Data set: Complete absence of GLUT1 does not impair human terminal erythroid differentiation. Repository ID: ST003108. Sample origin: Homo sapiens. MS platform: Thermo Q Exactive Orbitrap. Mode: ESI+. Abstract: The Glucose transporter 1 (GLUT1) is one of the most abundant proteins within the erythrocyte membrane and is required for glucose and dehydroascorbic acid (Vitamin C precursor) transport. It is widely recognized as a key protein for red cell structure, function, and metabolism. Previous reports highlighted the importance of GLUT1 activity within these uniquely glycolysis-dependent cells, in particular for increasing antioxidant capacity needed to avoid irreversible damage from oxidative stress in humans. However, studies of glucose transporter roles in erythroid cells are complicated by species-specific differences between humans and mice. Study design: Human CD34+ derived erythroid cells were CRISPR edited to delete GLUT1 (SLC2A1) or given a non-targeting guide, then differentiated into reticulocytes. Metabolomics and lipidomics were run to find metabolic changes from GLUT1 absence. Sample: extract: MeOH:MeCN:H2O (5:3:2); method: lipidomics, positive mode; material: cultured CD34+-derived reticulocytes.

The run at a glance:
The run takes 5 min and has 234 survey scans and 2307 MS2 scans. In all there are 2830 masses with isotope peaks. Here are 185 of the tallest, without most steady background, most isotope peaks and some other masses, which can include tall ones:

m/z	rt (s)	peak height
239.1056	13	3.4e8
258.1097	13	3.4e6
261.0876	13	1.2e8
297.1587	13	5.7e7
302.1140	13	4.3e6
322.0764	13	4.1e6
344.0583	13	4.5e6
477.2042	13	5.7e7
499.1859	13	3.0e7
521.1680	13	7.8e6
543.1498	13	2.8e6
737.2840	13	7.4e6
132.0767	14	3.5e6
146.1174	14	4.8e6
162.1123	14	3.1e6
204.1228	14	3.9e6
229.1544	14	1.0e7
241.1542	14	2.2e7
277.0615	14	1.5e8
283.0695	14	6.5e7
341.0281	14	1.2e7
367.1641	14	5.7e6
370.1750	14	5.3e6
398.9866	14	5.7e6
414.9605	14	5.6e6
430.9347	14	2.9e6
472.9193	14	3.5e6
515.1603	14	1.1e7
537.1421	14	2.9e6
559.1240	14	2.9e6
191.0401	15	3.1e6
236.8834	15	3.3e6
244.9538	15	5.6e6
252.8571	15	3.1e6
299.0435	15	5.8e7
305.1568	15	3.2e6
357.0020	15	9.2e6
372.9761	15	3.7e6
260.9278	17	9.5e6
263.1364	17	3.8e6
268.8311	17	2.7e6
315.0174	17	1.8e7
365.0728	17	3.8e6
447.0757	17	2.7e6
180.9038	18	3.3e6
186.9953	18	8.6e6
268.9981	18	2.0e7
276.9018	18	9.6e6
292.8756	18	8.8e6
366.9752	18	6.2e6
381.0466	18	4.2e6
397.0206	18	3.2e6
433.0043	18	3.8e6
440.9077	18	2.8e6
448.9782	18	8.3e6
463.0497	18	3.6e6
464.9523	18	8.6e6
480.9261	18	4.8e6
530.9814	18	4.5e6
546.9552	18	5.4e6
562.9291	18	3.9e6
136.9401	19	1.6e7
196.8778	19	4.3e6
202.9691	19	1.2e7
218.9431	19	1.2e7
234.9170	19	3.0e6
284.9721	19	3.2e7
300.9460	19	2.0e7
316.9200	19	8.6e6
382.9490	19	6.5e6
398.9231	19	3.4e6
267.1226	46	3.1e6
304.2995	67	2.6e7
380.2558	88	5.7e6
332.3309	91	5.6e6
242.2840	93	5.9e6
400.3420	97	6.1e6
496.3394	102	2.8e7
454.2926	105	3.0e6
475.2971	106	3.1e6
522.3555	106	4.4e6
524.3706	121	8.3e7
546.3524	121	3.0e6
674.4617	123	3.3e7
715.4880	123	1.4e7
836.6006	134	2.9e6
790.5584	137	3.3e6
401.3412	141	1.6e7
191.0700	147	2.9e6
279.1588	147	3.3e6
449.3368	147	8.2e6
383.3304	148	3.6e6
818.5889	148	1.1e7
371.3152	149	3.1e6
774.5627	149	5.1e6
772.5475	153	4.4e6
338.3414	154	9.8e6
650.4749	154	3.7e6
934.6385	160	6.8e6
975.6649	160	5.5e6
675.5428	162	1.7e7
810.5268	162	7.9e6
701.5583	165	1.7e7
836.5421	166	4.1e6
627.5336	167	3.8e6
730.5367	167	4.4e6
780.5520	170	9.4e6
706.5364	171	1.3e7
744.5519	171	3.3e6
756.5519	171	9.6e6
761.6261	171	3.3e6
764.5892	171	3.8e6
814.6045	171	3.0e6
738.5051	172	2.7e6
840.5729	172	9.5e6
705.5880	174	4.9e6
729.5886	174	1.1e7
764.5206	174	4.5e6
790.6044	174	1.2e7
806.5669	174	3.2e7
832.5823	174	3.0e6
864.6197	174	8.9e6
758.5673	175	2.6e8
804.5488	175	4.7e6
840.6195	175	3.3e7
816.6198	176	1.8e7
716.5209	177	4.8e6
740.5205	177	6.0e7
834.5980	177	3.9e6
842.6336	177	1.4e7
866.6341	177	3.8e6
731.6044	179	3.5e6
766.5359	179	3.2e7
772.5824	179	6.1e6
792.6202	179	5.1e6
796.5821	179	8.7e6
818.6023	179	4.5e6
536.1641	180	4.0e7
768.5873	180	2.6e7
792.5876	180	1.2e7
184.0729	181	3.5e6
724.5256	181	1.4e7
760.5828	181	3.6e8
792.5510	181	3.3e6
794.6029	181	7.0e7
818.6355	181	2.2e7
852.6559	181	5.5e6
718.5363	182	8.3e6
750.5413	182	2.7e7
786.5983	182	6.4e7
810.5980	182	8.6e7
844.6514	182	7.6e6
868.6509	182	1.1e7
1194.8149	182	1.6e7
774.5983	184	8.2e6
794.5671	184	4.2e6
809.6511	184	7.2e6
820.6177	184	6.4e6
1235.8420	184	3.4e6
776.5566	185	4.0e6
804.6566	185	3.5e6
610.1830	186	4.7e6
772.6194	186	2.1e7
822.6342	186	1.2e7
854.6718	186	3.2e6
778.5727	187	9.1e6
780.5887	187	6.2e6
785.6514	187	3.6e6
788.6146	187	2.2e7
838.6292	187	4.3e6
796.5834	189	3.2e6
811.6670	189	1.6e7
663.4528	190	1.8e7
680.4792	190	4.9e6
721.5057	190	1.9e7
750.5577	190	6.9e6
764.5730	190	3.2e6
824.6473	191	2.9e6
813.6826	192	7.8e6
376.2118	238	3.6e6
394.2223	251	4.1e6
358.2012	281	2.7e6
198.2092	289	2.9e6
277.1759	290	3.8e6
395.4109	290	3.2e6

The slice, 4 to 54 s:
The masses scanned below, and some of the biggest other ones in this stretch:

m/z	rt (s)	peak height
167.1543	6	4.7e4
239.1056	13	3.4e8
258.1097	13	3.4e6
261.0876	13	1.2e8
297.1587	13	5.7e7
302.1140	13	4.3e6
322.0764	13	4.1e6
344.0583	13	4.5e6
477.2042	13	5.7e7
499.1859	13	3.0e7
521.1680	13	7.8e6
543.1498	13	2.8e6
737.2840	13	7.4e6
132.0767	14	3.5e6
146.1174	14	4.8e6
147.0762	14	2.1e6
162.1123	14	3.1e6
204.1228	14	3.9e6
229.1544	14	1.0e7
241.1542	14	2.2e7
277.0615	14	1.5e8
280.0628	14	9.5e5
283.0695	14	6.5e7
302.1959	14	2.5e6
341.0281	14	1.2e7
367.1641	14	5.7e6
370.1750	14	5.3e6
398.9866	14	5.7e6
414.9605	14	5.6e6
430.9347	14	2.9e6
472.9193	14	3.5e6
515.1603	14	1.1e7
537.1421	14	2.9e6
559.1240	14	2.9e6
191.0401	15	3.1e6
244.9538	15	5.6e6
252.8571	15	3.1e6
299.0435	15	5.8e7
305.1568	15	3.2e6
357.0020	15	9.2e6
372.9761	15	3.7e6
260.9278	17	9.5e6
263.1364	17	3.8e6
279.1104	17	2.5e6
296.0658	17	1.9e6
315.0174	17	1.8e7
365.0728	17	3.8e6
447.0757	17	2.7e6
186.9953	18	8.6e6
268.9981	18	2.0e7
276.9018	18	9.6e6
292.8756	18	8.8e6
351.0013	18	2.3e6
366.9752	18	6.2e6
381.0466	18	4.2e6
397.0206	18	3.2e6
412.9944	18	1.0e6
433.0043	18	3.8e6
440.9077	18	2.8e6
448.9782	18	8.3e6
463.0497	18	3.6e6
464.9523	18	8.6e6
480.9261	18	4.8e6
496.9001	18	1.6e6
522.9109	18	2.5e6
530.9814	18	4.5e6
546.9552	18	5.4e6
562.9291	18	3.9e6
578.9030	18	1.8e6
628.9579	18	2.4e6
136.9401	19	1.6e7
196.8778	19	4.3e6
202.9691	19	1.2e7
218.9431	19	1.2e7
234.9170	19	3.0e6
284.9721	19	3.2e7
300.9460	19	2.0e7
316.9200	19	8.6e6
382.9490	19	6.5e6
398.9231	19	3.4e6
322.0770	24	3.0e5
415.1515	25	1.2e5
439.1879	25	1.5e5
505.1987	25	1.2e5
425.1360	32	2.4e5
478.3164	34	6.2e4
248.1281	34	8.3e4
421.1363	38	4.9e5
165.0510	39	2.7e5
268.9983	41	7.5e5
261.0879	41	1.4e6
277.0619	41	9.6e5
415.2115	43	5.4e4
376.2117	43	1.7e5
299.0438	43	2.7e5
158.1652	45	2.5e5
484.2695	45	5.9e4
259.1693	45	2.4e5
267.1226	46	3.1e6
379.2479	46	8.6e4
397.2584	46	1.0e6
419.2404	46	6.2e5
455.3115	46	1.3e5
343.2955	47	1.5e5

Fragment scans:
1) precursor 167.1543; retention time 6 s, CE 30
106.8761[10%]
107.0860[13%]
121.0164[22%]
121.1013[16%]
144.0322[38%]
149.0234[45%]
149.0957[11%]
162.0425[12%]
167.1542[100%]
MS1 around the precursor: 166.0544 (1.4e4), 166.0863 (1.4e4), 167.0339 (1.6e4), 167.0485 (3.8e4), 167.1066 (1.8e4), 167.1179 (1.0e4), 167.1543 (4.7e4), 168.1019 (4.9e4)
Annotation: Ion formula probably C10H19N2+. The call may need more than this one scan. The spectrum may be mixed.

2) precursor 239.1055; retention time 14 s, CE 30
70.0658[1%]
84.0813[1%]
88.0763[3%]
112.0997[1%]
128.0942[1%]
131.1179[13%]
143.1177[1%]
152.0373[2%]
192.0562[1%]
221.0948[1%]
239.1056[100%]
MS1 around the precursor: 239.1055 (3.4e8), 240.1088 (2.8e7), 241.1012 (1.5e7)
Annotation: Level 2: 4-(2-Hydroxyethyl)-1-piperazineethanesulfonic acid | C8H18N2O4S | [M+H]+ | C1C[NH+](CCO)CCN1CCS(=O)(=O)[O-].
Peaks:
  m/z 70.0658 C4H8N+
  m/z 84.0813 C5H10N+
  m/z 88.0763 C4H10NO+
  m/z 131.1179 C6H15N2O+
  m/z 143.1177 C7H15N2O+ (CH4O3S lost)
  m/z 152.0373 C4H10NO3S+ (C4H9NO lost)
  m/z 239.1056 C8H19N2O4S+ (precursor)

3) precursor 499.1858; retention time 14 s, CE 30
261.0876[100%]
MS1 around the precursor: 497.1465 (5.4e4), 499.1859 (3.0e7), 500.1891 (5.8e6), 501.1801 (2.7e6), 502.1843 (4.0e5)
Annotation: Elutes with scan 2, and the two masses fit one molecule, C8H18N2O4S, as [M+H]+ there and [2M+Na]+ here. [2M+Na]+ of C8H18N2O4S, probably 4-(2-Hydroxyethyl)-1-piperazineethanesulfonic acid, O=S(=O)(O)CCN1CCN(CCO)CC1. Class: Diazinanes. This ion alone may not settle the call.

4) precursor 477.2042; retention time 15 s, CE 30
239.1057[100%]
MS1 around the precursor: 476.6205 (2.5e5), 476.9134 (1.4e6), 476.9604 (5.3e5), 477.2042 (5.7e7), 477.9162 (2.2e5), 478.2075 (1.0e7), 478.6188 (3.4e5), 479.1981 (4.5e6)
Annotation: Elutes with scan 2, and the two masses fit one molecule, C8H18N2O4S, as [M+H]+ there and [2M+H]+ here. That would make the ion C16H37N4O8S2+.
Peaks:
  m/z 239.1057 C14H13N3O+•

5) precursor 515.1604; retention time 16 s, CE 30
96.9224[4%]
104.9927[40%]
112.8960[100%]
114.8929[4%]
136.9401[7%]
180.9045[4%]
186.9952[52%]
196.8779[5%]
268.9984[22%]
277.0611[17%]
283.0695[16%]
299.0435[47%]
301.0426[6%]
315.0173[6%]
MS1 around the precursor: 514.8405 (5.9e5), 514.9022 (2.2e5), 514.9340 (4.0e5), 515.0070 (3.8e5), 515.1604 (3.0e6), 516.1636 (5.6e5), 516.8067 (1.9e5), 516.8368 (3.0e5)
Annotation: Composition C16H36KN4O8S2+; not identified further. This ion alone may not settle the call.
Peaks:
  m/z 299.0435 C5H16KN4O6S+
  m/z 301.0426 C9H17O7S2+

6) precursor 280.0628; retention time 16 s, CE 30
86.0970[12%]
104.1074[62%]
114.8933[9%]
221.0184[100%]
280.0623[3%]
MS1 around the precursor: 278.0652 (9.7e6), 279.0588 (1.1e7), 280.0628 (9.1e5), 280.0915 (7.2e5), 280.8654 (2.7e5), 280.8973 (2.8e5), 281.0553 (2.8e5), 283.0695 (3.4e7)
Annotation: No formula scored well. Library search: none.

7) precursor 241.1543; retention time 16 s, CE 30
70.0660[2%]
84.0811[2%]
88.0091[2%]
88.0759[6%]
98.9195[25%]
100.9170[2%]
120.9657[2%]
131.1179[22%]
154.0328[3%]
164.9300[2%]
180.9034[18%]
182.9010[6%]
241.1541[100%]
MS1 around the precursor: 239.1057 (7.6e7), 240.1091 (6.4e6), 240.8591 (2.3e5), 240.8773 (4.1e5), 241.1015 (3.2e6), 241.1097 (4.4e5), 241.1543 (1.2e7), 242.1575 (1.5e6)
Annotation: Composition C12H21N2O3+; not identified further. This scan alone may not settle the call.

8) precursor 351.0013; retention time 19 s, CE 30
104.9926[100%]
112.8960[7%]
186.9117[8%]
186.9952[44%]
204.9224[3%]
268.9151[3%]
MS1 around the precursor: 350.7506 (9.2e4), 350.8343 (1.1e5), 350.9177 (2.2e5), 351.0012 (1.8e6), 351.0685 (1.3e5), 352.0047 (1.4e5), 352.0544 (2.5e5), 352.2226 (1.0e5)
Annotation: Probably not a sample metabolite as such: salt cluster ion, C8H12O8Na5+.

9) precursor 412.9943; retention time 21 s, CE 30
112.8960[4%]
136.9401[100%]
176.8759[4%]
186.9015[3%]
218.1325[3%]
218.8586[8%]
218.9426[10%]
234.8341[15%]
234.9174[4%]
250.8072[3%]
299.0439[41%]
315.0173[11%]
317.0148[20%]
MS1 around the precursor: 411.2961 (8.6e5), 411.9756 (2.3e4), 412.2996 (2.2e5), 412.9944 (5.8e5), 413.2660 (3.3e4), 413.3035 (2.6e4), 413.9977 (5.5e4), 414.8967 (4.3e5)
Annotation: Reads as inorganic or metal-containing ion.

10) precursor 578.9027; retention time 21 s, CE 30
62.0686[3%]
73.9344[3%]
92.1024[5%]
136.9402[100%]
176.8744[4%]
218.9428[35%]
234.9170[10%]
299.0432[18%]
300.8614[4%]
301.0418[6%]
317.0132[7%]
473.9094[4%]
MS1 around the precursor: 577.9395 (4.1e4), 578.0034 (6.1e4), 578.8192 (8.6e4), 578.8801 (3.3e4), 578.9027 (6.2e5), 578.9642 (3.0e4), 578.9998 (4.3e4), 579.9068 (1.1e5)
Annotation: Reads as inorganic or metal-containing ion.

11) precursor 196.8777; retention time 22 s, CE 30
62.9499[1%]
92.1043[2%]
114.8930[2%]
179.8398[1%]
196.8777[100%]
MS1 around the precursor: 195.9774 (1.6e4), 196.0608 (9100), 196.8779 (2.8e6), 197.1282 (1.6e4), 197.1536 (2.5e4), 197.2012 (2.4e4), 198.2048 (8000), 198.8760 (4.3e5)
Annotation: Reads as inorganic or metal-containing ion.

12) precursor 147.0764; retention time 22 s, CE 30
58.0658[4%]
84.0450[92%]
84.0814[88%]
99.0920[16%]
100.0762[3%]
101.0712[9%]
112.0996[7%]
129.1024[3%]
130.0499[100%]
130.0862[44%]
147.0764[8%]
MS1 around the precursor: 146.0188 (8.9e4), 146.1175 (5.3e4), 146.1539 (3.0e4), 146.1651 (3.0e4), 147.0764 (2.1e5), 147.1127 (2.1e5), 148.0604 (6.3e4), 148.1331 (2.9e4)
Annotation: [M+H]+ of C5H10N2O3, probably Glutamine, NC(=O)CCC(N)C(=O)O. The spectrum may be mixed.
Possible structures for C5H10N2O3 [M+H]+ (probability):
  Glutamine, NC(=O)CCC(N)C(=O)O 79%
  other 21%
Peaks:
  m/z 58.0658 C3H8N+ (C2H3NO3 lost)
  m/z 84.0450 C4H6NO+ (CH5NO2 lost)
  m/z 101.0712 C4H9N2O+ (CH2O2 lost)
  m/z 130.0499 C5H8NO3+ (NH3 lost)
  m/z 147.0764 C5H11N2O3+ (precursor)

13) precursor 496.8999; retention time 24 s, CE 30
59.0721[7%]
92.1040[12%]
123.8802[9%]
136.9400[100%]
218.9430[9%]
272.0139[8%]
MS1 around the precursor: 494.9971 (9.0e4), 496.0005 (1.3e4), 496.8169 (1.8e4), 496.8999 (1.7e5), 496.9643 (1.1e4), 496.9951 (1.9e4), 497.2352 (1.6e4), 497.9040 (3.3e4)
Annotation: Reads as inorganic or metal-containing ion.

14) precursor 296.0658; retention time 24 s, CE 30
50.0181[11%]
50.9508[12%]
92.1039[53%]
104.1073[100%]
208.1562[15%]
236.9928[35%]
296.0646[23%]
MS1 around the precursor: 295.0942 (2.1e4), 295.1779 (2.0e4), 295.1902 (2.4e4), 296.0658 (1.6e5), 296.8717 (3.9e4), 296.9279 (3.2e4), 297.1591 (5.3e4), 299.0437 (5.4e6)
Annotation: [M+K]+ of C8H20NO6P, probably Glycero-3-phosphocholine, C[N+](C)(C)CCOP(=O)([O-])OCC(O)CO. Class: Glycerophospholipids. This ion alone may not settle the call.
Peaks:
  m/z 104.1073 C5H14NO+ choline
  m/z 236.9928 C5H11KO6P+ (C3H9N lost)
  m/z 296.0646 C8H20KNO6P+ (precursor)

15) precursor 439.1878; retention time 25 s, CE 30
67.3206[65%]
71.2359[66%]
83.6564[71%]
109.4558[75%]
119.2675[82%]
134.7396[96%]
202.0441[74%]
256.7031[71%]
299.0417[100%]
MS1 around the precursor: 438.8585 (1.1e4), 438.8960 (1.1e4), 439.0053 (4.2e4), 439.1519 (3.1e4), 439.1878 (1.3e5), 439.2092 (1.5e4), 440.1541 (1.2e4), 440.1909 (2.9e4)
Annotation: Composition C24H32KO5+; not identified further. This ion alone may not settle the call. Some main peaks are unassigned, so the spectrum may be mixed.

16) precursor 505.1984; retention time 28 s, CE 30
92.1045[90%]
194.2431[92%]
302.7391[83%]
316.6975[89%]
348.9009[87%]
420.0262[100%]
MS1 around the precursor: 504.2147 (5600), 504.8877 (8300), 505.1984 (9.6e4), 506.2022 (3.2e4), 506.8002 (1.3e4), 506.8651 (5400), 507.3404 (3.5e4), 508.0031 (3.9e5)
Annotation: Ion formula probably C28H34KO6+. This ion alone may not settle the call. Some main peaks are unassigned, so the spectrum may be mixed.

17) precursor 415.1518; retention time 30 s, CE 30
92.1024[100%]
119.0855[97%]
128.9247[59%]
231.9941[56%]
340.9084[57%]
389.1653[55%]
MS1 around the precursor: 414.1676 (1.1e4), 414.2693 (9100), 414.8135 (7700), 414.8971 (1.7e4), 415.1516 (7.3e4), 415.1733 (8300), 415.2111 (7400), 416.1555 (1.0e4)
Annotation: Composition C21H28KO6+; not identified further. This ion alone may not settle the call. Some main peaks are unassigned, so the spectrum may be mixed.

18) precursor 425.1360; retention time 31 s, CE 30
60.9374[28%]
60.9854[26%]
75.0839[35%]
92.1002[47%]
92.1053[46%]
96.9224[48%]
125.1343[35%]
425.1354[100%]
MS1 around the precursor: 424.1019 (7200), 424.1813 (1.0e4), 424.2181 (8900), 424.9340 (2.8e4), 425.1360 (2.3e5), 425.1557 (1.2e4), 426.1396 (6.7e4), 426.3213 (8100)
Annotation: Ion formula probably C22H26KO6+. This ion alone may not settle the call. Some main peaks are unassigned, so the spectrum may be mixed.

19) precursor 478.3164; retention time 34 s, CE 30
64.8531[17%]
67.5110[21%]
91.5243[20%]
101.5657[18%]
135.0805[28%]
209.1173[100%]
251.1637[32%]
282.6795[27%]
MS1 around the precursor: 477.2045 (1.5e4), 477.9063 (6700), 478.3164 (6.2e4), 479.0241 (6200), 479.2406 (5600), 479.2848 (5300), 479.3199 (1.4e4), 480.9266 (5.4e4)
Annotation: Tentatively CC(C)OCC(O)COc1ccc(C(C)(C)c2ccc(OCC(O)COC(C)C)cc2)cc1 (C27H40O6, [M+NH4]+).

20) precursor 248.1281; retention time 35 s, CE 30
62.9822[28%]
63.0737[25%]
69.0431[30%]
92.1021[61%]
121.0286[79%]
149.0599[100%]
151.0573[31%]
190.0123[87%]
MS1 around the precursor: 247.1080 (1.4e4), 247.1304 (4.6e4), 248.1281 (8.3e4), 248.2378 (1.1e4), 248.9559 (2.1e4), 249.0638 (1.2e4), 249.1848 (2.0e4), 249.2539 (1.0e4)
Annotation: Ion formula probably C14H18NO3+.

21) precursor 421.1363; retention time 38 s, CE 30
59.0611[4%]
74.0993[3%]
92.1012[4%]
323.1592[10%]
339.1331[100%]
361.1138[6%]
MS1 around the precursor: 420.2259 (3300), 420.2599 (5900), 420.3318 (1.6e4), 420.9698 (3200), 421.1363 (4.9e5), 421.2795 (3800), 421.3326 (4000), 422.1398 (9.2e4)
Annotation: Tentative formulas, best first: C16H26N2O9P+, score 0.17. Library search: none.

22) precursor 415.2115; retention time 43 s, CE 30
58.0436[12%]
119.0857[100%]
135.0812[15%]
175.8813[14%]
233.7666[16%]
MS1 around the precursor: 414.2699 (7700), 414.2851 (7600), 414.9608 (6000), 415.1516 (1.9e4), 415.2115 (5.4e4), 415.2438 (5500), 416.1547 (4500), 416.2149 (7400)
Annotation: [M+H]+ of C24H30O6; probably Dimethyldibenzylidene sorbitol, Cc1ccc(C2OC3COC(c4ccc(C)c(C)c4)OC3C(C(O)CO)O2)cc1C or a near isomer.
Possible structures (probability):
  Dimethyldibenzylidene sorbitol, Cc1ccc(C2OC3COC(c4ccc(C)c(C)c4)OC3C(C(O)CO)O2)cc1C as [M+H]+ 40%
  CCc1ccc(C2OC3COC(c4ccc(CC)cc4)OC3C(C(O)CO)O2)cc1 as [M+H]+ 13%
  Schizandrin, COc1cc2c(c(OC)c1OC)-c1c(cc(OC)c(OC)c1OC)CC(C)(O)C(C)C2 as [M+H-H2O]+ 10%
  other 37%
Peaks:
  m/z 119.0857 C9H11+
  m/z 135.0812 C9H11O+

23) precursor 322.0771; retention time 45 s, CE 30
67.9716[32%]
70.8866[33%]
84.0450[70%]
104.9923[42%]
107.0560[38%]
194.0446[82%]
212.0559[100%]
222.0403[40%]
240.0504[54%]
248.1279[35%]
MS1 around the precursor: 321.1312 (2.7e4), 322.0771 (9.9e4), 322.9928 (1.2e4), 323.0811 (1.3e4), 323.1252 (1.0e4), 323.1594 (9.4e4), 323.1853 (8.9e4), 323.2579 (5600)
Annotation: Likely formula C11H15NO10 ([M+H]+, ion C11H16NO10+).
Possible structures for C11H15NO10 [M+H]+ (probability):
  O=C(O)CCC(NC(=O)CC(O)(CC(=O)O)C(=O)O)C(=O)O 11%
  O=C(O)CCC(NC(=O)C(O)(CC(=O)O)CC(=O)O)C(=O)O 8%
  NC(CCC(=O)O)C(=O)OC(CC(=O)O)(CC(=O)O)C(=O)O 6%
  other 75%
Peaks:
  m/z 84.0450 C4H6NO+
  m/z 194.0446 C9H8NO4+
  m/z 212.0559 C9H10NO5+
  m/z 222.0403 C10H8NO5+
  m/z 240.0504 C10H10NO6+

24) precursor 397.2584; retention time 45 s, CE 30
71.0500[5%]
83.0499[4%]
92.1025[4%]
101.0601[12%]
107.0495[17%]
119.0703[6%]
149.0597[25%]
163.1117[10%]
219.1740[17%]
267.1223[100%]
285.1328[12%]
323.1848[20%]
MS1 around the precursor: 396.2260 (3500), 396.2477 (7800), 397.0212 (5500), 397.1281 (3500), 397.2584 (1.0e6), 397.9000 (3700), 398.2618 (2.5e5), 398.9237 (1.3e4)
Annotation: Composition C22H37O6+; not identified further.

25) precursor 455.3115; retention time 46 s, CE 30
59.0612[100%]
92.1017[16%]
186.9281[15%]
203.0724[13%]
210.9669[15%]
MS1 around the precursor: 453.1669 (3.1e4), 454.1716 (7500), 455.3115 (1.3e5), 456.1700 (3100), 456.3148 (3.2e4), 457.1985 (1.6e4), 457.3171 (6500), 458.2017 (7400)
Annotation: Ion formula probably C24H43N2O6+. This ion alone may not settle the call.
Peaks:
  m/z 59.0612 C2H7N2+

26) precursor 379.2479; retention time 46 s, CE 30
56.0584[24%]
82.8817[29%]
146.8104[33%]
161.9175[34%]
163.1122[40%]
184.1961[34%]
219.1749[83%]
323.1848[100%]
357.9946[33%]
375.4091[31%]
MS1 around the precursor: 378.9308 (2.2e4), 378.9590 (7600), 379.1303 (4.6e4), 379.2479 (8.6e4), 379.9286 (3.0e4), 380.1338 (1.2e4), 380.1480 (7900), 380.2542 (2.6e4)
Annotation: Ion formula probably C22H35O5+.

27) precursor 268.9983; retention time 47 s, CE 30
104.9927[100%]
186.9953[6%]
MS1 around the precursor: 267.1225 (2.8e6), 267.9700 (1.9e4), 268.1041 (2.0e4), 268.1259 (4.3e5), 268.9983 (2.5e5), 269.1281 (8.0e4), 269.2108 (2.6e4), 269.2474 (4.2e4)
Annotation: Probably not a sample metabolite as such: salt cluster ion, C6H9O6Na4+. This scan alone may not settle the call.

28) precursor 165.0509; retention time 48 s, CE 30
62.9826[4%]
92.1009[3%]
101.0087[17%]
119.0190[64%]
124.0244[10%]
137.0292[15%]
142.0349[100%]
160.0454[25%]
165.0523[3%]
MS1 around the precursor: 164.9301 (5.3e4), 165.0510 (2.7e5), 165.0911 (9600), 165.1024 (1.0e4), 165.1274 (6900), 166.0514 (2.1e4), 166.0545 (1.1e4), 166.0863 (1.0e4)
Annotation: Probably not a sample metabolite as such: magnesium adduct ion, MgC6H9N2O2+.

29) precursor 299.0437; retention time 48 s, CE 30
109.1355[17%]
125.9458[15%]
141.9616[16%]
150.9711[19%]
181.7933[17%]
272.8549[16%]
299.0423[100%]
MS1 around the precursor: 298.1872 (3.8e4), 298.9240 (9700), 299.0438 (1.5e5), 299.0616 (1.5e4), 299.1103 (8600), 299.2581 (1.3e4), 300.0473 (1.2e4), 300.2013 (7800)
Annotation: Reads as inorganic or metal-containing ion.

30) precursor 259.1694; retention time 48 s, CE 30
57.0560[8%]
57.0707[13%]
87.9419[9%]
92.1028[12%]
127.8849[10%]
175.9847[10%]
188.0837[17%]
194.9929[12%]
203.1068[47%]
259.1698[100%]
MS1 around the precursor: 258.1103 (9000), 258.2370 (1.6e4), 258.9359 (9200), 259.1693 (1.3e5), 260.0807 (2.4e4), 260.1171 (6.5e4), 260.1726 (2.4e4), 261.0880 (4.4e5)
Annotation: Composition C17H23O2+; not identified further. This scan alone may not settle the call.
Peaks:
  m/z 57.0707 C4H9+
  m/z 188.0837 C12H12O2+•
  m/z 203.1068 C13H15O2+ (C4H8 lost)
  m/z 259.1698 C17H23O2+ (precursor)

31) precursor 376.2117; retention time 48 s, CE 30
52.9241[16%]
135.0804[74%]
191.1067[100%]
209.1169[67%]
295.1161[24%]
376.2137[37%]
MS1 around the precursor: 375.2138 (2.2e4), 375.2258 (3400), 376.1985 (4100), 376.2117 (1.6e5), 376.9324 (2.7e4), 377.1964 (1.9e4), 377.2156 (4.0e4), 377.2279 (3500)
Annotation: Best structure, with high confidence: Bisphenol A (2,3-dihydroxypropyl) glycidyl ether, CC(C)(c1ccc(OCC(O)CO)cc1)c1ccc(OCC2CO2)cc1 (C21H26O5, [M+NH4]+). Class: Benzene and substituted derivatives.
Possible structures for C21H26O5 [M+NH4]+ (probability):
  Bisphenol A (2,3-dihydroxypropyl) glycidyl ether, CC(C)(c1ccc(OCC(O)CO)cc1)c1ccc(OCC2CO2)cc1 90%
  other 10%
Peaks:
  m/z 135.0804 C9H11O+
  m/z 191.1067 C12H15O2+
  m/z 376.2137 C21H30NO5+ (precursor)

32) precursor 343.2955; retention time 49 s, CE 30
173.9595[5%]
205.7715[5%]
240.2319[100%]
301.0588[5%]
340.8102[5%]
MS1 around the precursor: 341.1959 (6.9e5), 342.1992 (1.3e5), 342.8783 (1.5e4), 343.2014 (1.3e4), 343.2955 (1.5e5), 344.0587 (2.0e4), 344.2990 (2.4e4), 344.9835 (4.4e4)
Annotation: Composition C19H39N2O3+; not identified further.

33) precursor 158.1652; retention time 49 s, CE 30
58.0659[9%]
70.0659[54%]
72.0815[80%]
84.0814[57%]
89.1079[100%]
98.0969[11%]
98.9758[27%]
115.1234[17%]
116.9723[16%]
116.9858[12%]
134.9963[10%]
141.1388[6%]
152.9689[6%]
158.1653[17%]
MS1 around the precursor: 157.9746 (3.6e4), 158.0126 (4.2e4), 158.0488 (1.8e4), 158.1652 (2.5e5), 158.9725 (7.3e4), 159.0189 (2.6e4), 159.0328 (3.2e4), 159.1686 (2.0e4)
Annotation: Likely formula C8H19N3 ([M+H]+, ion C8H20N3+). Class: Organonitrogen compounds.
Possible structures for C8H19N3 [M+H]+ (probability):
  NCC=CCNCCCCN (in silico) 15%
  CNCCCNCC=CCN (in silico) 3%
  other 82%
Peaks:
  m/z 58.0659 C3H8N+
  m/z 70.0659 C4H8N+ (C4H12N2 lost)
  m/z 72.0815 C4H10N+ (C4H10N2 lost)
  m/z 84.0814 C5H10N+ (C3H10N2 lost)
  m/z 89.1079 C4H13N2+ (C4H7N lost)
  m/z 98.0969 C6H12N+ (C2H8N2 lost)
  m/z 115.1234 C6H15N2+ (C2H5N lost)
  m/z 141.1388 C8H17N2+ (NH3 lost)
  m/z 158.1653 C8H20N3+ (precursor)

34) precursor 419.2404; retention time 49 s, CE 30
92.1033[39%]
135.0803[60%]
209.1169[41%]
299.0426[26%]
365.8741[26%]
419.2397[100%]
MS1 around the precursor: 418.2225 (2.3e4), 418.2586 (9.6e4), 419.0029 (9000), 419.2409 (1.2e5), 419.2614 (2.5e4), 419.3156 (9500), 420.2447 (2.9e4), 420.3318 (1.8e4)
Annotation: Composition C22H36NaO6+; not identified further. This ion alone may not settle the call.

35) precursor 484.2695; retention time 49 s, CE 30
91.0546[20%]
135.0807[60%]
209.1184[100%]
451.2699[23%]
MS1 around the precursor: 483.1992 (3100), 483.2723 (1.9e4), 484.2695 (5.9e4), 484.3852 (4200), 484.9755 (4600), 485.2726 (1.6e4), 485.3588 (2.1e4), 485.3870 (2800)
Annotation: Likely formula C28H34O6 ([M+NH4]+, ion C28H38NO6+).
Possible structures for C28H34O6 [M+NH4]+ (probability):
  CC(C)(c1ccc(OCC(O)CO)cc1)c1ccc(OCC(O)COCc2ccccc2)cc1 (in silico) 22%
  other 78%
Peaks:
  m/z 91.0546 C7H7+
  m/z 135.0807 C9H11O+
  m/z 209.1184 C12H17O3+

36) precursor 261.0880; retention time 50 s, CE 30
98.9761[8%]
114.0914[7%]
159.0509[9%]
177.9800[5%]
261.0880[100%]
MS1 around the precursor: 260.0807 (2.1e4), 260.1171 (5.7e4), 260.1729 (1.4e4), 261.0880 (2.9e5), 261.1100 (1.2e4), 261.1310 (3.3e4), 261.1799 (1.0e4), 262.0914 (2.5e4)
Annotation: Best structure, with high confidence: 4-(2-Hydroxyethyl)-1-piperazineethanesulfonic acid, O=S(=O)(O)CCN1CCN(CCO)CC1 (C8H18N2O4S, [M+Na]+). This ion alone may not settle the call.
Peaks:
  m/z 114.0914 C6H12NO+
  m/z 261.0880 C8H18N2NaO4S+ (precursor)

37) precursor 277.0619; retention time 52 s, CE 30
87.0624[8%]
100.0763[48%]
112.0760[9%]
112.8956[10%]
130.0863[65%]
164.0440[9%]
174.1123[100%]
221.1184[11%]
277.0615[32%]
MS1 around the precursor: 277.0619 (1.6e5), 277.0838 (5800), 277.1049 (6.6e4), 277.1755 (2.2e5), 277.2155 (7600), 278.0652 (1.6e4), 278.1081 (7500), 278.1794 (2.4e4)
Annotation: Best structure, with high confidence: 4-(2-Hydroxyethyl)-1-piperazineethanesulfonic acid, O=S(=O)(O)CCN1CCN(CCO)CC1 (C8H18N2O4S, [M+K]+). This ion alone may not settle the call.
Peaks:
  m/z 100.0763 C5H10NO+
  m/z 112.0760 C6H10NO+
  m/z 130.0863 C6H12NO2+
  m/z 174.1123 C8H16NO3+
  m/z 277.0615 C8H18KN2O4S+ (precursor)

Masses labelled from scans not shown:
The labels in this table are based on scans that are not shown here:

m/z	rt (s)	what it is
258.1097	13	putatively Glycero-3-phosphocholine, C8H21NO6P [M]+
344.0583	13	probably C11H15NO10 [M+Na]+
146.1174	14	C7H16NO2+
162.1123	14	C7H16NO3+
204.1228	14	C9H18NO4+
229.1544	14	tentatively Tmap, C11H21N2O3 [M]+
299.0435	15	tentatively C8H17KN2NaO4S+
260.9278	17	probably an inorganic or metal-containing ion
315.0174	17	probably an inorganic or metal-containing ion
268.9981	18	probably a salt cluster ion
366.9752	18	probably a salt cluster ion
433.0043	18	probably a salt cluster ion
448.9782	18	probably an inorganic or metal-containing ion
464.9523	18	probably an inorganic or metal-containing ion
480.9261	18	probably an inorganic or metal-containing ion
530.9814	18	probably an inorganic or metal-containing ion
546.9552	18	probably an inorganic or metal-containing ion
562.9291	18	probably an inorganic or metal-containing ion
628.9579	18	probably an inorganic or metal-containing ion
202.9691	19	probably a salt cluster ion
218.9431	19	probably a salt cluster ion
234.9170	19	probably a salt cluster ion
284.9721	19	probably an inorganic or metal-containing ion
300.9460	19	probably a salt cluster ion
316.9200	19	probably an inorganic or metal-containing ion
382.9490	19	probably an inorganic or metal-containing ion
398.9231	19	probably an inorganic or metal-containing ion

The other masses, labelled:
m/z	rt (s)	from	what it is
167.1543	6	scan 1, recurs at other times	tentatively C10H19N2+ (the spectrum may be mixed) (perhaps background, or a peak's tail)
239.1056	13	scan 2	putatively 4-(2-Hydroxyethyl)-1-piperazineethanesulfonic acid, C8H18N2O4S [M+H]+, usually a lab contaminant
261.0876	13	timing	probably [M+Na]+ of the molecule that gives 239.1056 (C8H18N2O4S), usually a lab contaminant
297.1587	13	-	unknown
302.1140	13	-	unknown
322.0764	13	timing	probably [M+H]+ of the molecule that gives 344.0583 (C11H15NO10)
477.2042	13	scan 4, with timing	probably [2M+H]+ of the molecule that gives 239.1056 (C8H18N2O4S), usually a lab contaminant
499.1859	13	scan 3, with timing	probably [2M+Na]+ of the molecule that gives 239.1056 (C8H18N2O4S), usually a lab contaminant
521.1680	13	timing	probably [M+2Na-H]+ of the molecule that gives 515.1603 (C16H36N4O8S2)
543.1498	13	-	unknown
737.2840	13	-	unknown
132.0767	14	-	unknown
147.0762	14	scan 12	likely Glutamine, C5H10N2O3 [M+H]+ (the spectrum may be mixed)
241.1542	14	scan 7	probably C12H21N2O3+
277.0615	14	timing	probably [M+K]+ of the molecule that gives 239.1056 (C8H18N2O4S), usually a lab contaminant
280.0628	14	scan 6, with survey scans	probably an isotope peak of 277.0615
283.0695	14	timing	probably [M+2Na-H]+ of the molecule that gives 239.1056 (C8H18N2O4S), usually a lab contaminant
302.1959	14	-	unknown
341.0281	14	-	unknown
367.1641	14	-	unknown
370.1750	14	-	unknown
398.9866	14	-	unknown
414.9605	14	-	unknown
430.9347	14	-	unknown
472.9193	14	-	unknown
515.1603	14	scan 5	probably C16H36KN4O8S2+, which with 521.1680 fits [M+K]+ of C16H36N4O8S2
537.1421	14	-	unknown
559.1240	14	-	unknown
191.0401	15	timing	probably [M+2Na-H]+ of the molecule that gives 147.0762 (likely Glutamine)
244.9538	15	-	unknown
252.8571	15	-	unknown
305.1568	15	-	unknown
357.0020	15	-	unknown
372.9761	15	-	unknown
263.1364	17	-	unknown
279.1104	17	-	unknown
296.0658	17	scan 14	likely Glycero-3-phosphocholine, C8H20NO6P [M+K]+
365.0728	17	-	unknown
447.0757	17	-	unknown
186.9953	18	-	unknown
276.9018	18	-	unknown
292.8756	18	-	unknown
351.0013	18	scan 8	probably a salt cluster ion
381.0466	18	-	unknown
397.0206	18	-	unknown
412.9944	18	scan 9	probably an inorganic or metal-containing ion
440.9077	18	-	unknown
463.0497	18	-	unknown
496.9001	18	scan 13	probably an inorganic or metal-containing ion
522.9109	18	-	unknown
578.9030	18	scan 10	probably an inorganic or metal-containing ion
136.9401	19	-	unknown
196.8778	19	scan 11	probably an inorganic or metal-containing ion
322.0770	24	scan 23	probably C11H15NO10 [M+H]+
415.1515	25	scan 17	probably C21H28KO6+ (the spectrum may be mixed)
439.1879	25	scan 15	probably C24H32KO5+ (the spectrum may be mixed)
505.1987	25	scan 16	tentatively C28H34KO6+ (the spectrum may be mixed)
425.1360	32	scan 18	tentatively C22H26KO6+ (the spectrum may be mixed)
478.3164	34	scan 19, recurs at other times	tentatively CC(C)OCC(O)COc1ccc(C(C)(C)c2ccc(OCC(O)COC(C)C)cc2)cc1, C27H40O6 [M+NH4]+, usually a lab contaminant (perhaps background, or a peak's tail)
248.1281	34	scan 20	tentatively C14H18NO3+
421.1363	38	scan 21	unknown
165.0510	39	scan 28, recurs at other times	probably a magnesium adduct ion (perhaps background, or a peak's tail)
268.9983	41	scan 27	probably a salt cluster ion
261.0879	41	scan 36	likely 4-(2-Hydroxyethyl)-1-piperazineethanesulfonic acid, C8H18N2O4S [M+Na]+, usually a lab contaminant
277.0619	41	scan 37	likely 4-(2-Hydroxyethyl)-1-piperazineethanesulfonic acid, C8H18N2O4S [M+K]+, usually a lab contaminant
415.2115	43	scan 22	likely Dimethyldibenzylidene sorbitol or an isomer, C24H30O6 [M+H]+
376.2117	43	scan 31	Bisphenol A (2,3-dihydroxypropyl) glycidyl ether, C21H26O5 [M+NH4]+, usually a lab contaminant
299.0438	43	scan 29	probably an inorganic or metal-containing ion
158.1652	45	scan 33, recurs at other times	probably C8H19N3 [M+H]+ (perhaps background, or a peak's tail)
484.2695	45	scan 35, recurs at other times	probably C28H34O6 [M+NH4]+ (perhaps background, or a peak's tail)
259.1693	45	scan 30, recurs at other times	probably C17H23O2+ (perhaps background, or a peak's tail)
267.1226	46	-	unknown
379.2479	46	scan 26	tentatively C22H35O5+
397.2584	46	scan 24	probably C22H37O6+
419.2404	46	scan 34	probably C22H36NaO6+
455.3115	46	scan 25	tentatively C24H43N2O6+
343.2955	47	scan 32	probably C19H39N2O3+

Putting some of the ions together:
- At 13 s, 6 masses probably come from one molecule, putatively 4-(2-Hydroxyethyl)-1-piperazineethanesulfonic acid (C8H18N2O4S), usually a lab contaminant: 239.1056 [M+H]+, 261.0876 [M+Na]+, 277.0615 [M+K]+, 283.0695 [M+2Na-H]+, 477.2042 [2M+H]+ and 499.1859 [2M+Na]+.
- At 13 s, 2 masses probably come from one molecule, C11H15NO10: 344.0583 [M+Na]+ and 322.0764 [M+H]+.
- At 14 s, 2 masses probably come from one molecule, likely Glutamine (C5H10N2O3): 147.0762 [M+H]+ and 191.0401 [M+2Na-H]+.
- At 14 s, 2 masses probably come from one molecule, C16H36N4O8S2: 515.1603 [M+K]+ and 521.1680 [M+2Na-H]+.